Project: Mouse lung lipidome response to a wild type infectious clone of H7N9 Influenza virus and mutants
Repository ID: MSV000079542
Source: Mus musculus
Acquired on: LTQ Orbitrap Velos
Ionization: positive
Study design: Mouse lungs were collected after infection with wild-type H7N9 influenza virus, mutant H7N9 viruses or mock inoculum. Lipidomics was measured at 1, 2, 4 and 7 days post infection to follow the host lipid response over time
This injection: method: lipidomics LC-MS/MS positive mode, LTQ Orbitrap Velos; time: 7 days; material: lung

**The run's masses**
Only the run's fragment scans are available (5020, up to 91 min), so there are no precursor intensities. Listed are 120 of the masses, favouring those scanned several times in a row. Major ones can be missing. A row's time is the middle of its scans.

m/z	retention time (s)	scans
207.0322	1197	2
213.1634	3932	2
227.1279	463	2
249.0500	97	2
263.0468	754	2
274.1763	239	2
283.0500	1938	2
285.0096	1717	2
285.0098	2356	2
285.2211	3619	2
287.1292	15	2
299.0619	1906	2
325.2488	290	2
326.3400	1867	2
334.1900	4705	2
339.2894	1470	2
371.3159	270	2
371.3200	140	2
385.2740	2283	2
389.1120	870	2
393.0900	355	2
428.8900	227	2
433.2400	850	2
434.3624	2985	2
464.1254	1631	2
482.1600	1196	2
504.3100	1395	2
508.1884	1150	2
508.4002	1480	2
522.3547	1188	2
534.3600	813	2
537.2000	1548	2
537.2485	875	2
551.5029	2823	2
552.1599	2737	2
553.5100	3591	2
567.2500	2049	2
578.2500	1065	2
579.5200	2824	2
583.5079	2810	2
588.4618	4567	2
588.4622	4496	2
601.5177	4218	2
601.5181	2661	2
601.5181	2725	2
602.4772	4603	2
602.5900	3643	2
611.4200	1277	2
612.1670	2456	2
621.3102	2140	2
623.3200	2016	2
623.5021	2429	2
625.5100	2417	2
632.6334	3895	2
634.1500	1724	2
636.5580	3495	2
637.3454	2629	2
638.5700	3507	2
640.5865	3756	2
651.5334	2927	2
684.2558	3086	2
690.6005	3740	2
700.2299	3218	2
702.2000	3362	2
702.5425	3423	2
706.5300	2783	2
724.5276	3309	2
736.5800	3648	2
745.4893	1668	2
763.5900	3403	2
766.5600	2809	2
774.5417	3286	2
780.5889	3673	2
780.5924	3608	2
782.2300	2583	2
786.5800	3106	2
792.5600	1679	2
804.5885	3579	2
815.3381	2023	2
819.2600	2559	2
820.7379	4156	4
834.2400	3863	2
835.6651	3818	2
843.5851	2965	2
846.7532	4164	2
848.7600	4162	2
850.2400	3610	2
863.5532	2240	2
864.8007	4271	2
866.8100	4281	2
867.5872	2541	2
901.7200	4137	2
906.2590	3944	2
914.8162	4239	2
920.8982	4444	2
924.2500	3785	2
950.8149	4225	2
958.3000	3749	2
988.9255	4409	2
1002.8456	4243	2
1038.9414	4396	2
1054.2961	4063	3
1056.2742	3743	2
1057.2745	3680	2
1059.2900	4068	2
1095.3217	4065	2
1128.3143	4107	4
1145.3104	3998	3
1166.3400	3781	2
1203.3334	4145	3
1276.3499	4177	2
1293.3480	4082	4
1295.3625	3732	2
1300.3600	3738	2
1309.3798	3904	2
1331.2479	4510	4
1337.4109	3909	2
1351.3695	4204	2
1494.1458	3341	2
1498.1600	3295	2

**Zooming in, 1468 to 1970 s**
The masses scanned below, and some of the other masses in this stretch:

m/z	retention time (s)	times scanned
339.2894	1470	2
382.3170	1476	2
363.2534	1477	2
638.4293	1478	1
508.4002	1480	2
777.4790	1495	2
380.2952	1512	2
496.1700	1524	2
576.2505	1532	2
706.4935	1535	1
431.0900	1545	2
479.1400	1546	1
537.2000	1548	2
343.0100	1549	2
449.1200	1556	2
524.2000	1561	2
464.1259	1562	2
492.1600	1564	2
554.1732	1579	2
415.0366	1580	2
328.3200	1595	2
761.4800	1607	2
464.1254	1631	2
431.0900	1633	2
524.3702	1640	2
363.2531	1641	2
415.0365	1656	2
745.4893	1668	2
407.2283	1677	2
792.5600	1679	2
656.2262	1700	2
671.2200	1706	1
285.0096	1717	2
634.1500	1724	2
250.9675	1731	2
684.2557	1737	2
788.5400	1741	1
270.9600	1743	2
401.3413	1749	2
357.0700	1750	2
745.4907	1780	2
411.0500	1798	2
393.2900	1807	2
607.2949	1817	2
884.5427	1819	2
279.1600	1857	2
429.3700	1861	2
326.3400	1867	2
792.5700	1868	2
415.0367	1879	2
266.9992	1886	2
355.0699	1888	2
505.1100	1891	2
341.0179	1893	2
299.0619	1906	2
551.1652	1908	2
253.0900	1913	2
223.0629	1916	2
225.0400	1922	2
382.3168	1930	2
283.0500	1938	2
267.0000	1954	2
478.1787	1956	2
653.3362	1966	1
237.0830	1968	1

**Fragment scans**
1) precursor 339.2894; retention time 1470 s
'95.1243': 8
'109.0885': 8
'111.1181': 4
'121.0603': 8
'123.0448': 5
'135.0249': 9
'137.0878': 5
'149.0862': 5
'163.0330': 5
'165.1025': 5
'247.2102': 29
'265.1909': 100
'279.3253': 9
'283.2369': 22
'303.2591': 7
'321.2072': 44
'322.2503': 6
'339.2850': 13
Composition C21H39O3+; not identified further. This scan alone may not settle the call. Some main peaks are unassigned, so the spectrum may be mixed.

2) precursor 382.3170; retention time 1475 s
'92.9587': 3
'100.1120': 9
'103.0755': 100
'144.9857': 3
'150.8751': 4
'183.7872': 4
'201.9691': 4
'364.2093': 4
Small ions: 103.0755 C5H11O2+, 100.1120 C6H14N+.

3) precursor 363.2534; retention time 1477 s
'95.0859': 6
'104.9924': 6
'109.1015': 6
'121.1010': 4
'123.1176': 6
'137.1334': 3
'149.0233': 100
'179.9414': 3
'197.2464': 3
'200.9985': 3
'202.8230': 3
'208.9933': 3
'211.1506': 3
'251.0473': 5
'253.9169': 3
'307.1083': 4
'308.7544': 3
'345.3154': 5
Likely formula C22H34O4 ([M+H]+, ion C22H35O4+). This scan alone may not settle the call. Confidence 0.89.
Peak assignments:
- 149.0233: C8H5O3+
- 123.1176: C9H15+
- 121.1010: C9H13+
- 109.1015: C8H13+
- 95.0859: C7H11+

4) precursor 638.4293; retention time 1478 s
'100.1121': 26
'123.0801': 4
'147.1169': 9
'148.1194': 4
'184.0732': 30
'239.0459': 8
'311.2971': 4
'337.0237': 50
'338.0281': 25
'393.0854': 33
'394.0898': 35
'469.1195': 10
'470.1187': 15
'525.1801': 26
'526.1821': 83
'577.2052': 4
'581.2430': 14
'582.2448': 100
Small ions: 147.1169 C11H15+, 100.1121 C6H14N+.

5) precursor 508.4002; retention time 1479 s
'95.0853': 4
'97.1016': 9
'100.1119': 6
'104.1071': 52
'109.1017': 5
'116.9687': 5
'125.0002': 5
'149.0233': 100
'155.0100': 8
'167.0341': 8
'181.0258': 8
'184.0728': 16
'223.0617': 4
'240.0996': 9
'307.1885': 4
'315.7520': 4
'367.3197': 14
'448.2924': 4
Small ions: 104.1071 C5H14NO+, 100.1119 C6H14N+, 97.1016 C7H13+.

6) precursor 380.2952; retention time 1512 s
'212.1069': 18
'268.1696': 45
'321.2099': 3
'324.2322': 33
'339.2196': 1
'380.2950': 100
Likely formula C26H37NO ([M+H]+, ion C26H38NO+). Confidence 0.92.
Ranked candidates for C26H37NO [M+H]+:
- 2-phenyl-N-(2,4,6-tritert-butylphenyl)acetamide, CC(C)(C)c1cc(C(C)(C)C)c(NC(=O)Cc2ccccc2)c(C(C)(C)C)c1 (22%)
- Cc1ccc(C(=O)Nc2c(C(C)(C)C)cc(C(C)(C)C)cc2C(C)(C)C)cc1 (in silico) (4%)
- something else (74%)
Peak assignments:
- 380.2950: C26H38NO+ (precursor)
- 324.2322: C22H30NO+ (loss of C4H8)
- 268.1696: C18H22NO+
- 212.1069: C14H14NO+

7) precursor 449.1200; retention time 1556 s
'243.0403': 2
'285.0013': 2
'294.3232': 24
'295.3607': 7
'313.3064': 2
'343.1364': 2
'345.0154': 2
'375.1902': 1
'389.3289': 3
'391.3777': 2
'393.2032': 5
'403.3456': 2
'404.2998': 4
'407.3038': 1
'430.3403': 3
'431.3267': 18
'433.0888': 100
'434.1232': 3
Tentative composition C23H22NaO8+. Confidence 0.90.
Peak assignments:
- 433.0888: C22H18NaO8+ (loss of CH4)

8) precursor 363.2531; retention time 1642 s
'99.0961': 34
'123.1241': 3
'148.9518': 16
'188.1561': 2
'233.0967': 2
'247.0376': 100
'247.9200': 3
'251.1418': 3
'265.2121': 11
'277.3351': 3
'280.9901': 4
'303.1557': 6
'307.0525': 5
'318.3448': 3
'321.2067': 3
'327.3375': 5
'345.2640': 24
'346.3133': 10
Composition C22H35O4+; not identified further. This scan alone may not settle the call. Some main peaks are unassigned, so the spectrum may be mixed.

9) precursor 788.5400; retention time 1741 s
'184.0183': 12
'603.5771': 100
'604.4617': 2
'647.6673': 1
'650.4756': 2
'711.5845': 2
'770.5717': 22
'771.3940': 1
Tentative composition C42H79NO10P+. This scan alone may not settle the call.

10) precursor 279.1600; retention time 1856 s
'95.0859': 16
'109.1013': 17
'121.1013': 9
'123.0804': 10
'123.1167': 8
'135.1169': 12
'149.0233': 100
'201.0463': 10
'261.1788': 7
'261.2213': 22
Likely formula C16H22O4 ([M+H]+, ion C16H23O4+). Confidence 0.94. Likely class: Benzene and substituted derivatives.
Peak assignments:
- 149.0233: C8H5O3+
- 135.1169: C10H15+
- 123.1167: C9H15+
- 123.0804: C8H11O+
- 121.1013: C9H13+
- 109.1013: C8H13+
- 95.0859: C7H11+

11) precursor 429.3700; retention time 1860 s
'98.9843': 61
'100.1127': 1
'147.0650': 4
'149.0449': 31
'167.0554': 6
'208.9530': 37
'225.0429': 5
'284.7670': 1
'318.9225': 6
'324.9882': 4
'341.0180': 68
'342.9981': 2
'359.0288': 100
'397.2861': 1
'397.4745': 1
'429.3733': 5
Reads as siloxane background ion. Confidence 0.95.

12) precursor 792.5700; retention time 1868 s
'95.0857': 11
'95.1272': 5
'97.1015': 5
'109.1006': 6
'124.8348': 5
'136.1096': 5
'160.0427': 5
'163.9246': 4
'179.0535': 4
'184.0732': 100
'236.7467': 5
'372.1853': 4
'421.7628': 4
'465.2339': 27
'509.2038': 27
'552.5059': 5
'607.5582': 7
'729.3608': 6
Small ions: 109.1006 C8H13+, 95.0857 C7H11+.

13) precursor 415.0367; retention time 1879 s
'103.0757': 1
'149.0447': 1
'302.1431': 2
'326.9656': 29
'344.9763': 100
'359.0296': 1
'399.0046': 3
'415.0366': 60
Reads as inorganic or metal-containing ion. Confidence 0.80.

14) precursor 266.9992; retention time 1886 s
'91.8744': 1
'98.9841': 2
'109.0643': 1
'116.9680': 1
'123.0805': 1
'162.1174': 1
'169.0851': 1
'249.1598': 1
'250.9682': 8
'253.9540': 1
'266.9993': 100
Reads as inorganic or metal-containing ion. This scan alone may not settle the call. Confidence 0.78.

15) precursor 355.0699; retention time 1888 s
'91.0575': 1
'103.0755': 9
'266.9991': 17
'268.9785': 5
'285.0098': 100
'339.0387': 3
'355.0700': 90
Reads as siloxane background ion. Confidence 0.95.

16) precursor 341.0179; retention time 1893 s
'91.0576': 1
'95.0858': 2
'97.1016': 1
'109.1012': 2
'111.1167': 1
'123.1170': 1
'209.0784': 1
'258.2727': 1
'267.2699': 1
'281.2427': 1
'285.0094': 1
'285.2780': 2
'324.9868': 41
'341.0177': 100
Formula candidates: C10H15O9P2+, score 0.53; C12H15KO7P+, score 0.10. Top candidate: [M+H]+ of C10H14O9P2. Assuming C10H15O9P2+: fragments: 324.9868 C9H11O9P2+, 109.1012 C8H13+, 95.0858 C7H11+.

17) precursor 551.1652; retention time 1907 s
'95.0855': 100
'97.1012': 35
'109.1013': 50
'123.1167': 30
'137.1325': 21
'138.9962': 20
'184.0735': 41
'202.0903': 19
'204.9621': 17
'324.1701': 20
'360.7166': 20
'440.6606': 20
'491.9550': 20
Small ions: 137.1325 C10H17+, 123.1167 C9H15+, 109.1013 C8H13+, 97.1012 C7H13+, 95.0855 C7H11+.

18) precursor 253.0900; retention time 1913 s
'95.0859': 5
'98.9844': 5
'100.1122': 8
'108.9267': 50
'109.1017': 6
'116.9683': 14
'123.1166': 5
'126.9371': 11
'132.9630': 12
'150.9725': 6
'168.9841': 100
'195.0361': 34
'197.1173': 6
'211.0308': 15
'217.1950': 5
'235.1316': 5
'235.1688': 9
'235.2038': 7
Small ions: 123.1166 C9H15+, 109.1017 C8H13+.

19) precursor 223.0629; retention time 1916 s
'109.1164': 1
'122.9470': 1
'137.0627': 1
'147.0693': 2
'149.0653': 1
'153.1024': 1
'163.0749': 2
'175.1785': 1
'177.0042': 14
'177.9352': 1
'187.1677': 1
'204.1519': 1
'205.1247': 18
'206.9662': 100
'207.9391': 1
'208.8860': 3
Reads as siloxane background ion. This scan alone may not settle the call. Confidence 0.93.

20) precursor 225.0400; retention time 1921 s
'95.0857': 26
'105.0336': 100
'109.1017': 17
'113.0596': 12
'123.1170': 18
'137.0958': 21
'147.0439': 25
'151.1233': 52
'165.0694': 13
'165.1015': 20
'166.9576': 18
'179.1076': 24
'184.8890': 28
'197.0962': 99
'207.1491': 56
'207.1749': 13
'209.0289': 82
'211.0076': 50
Unassigned.

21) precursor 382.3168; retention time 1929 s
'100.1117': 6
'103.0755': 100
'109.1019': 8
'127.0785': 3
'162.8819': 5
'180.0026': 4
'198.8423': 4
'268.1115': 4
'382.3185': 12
Small ions: 109.1019 C8H13+, 103.0755 C5H11O2+, 100.1117 C6H14N+.

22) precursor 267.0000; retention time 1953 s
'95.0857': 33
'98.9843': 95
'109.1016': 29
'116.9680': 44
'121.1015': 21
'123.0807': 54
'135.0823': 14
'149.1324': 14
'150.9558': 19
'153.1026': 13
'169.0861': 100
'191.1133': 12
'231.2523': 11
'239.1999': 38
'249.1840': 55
Unknown.

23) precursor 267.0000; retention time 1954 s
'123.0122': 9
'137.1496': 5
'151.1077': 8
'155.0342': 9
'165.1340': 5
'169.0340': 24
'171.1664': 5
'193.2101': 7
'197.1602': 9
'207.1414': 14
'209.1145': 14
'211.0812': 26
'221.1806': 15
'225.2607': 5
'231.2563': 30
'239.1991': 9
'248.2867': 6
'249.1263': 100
Not annotated.

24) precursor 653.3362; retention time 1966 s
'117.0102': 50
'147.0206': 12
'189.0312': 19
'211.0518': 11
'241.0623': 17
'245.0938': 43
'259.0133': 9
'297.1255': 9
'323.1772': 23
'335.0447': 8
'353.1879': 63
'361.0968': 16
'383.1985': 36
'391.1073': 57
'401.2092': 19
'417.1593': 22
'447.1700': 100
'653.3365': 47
Tentative composition C34H55O8P2+. Confidence 0.57.
Peak assignments:
- 653.3365: C34H55O8P2+ (precursor)
- 447.1700: C20H33O7P2+
- 417.1593: C19H31O6P2+
- 391.1073: C16H25O7P2+
- 383.1985: C20H32O5P+
- 361.0968: C15H23O6P2+
- 353.1879: C19H30O4P+
- 335.0447: C12H17O7P2+
- 323.1772: C18H28O3P+
- 297.1255: C15H22O4P+
- 259.0133: C6H13O7P2+
- 245.0938: C11H18O4P+
- 241.0623: C11H14O4P+
- 211.0518: C10H12O3P+
- 189.0312: C7H10O4P+
- 147.0206: C5H8O3P+

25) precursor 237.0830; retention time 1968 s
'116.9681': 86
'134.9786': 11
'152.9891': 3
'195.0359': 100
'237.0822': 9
Reads as inorganic or metal-containing ion. Confidence 0.93.

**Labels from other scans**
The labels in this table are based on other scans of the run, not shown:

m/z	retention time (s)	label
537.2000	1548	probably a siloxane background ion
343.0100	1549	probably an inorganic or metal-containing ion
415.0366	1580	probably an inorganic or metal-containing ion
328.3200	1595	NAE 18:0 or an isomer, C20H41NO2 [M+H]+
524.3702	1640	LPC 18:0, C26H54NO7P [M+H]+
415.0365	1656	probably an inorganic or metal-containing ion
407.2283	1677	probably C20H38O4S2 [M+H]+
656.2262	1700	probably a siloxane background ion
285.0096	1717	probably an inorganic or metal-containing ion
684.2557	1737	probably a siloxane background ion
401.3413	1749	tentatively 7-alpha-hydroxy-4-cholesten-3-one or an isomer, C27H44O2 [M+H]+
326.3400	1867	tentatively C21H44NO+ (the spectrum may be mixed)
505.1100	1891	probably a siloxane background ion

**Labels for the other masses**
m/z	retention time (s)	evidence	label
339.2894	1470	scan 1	probably C21H39O3+ (the spectrum may be mixed)
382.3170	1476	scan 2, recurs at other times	unassigned (perhaps background, or a peak's tail)
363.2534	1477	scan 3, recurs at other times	probably C22H34O4 [M+H]+ (perhaps background, or a peak's tail)
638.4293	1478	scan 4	unassigned
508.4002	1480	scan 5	unassigned
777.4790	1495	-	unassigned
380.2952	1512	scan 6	probably C26H37NO [M+H]+
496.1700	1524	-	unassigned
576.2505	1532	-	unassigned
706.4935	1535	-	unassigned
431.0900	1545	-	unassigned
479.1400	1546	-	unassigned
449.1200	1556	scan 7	tentatively C23H22NaO8+
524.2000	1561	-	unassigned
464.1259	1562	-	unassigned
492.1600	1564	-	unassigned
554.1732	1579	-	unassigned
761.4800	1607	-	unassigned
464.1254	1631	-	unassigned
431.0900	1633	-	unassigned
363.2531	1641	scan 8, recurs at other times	probably C22H35O4+ (the spectrum may be mixed) (perhaps background, or a peak's tail)
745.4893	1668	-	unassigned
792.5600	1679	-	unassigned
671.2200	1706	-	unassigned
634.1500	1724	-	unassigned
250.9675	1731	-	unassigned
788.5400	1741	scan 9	tentatively C42H79NO10P+
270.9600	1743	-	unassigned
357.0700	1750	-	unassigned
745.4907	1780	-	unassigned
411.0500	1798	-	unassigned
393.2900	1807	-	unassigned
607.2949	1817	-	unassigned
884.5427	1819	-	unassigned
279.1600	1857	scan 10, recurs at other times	probably C16H22O4 [M+H]+ (perhaps background, or a peak's tail)
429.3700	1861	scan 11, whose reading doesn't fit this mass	unassigned
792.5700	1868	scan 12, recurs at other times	unassigned (perhaps background, or a peak's tail)
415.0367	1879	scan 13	probably an inorganic or metal-containing ion
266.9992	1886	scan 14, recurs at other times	probably an inorganic or metal-containing ion (perhaps background, or a peak's tail)
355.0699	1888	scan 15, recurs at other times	probably a siloxane background ion (perhaps background, or a peak's tail)
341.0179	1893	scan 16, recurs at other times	unassigned (perhaps background, or a peak's tail)
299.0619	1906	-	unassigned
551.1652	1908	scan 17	unassigned
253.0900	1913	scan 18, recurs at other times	unassigned (perhaps background, or a peak's tail)
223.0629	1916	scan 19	probably a siloxane background ion
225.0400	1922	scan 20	unassigned
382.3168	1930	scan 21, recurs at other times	unassigned (perhaps background, or a peak's tail)
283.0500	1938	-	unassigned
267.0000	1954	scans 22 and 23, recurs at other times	unassigned (perhaps background, or a peak's tail)
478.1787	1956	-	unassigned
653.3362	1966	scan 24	tentatively C34H55O8P2+
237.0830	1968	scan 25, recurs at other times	probably an inorganic or metal-containing ion (perhaps background, or a peak's tail)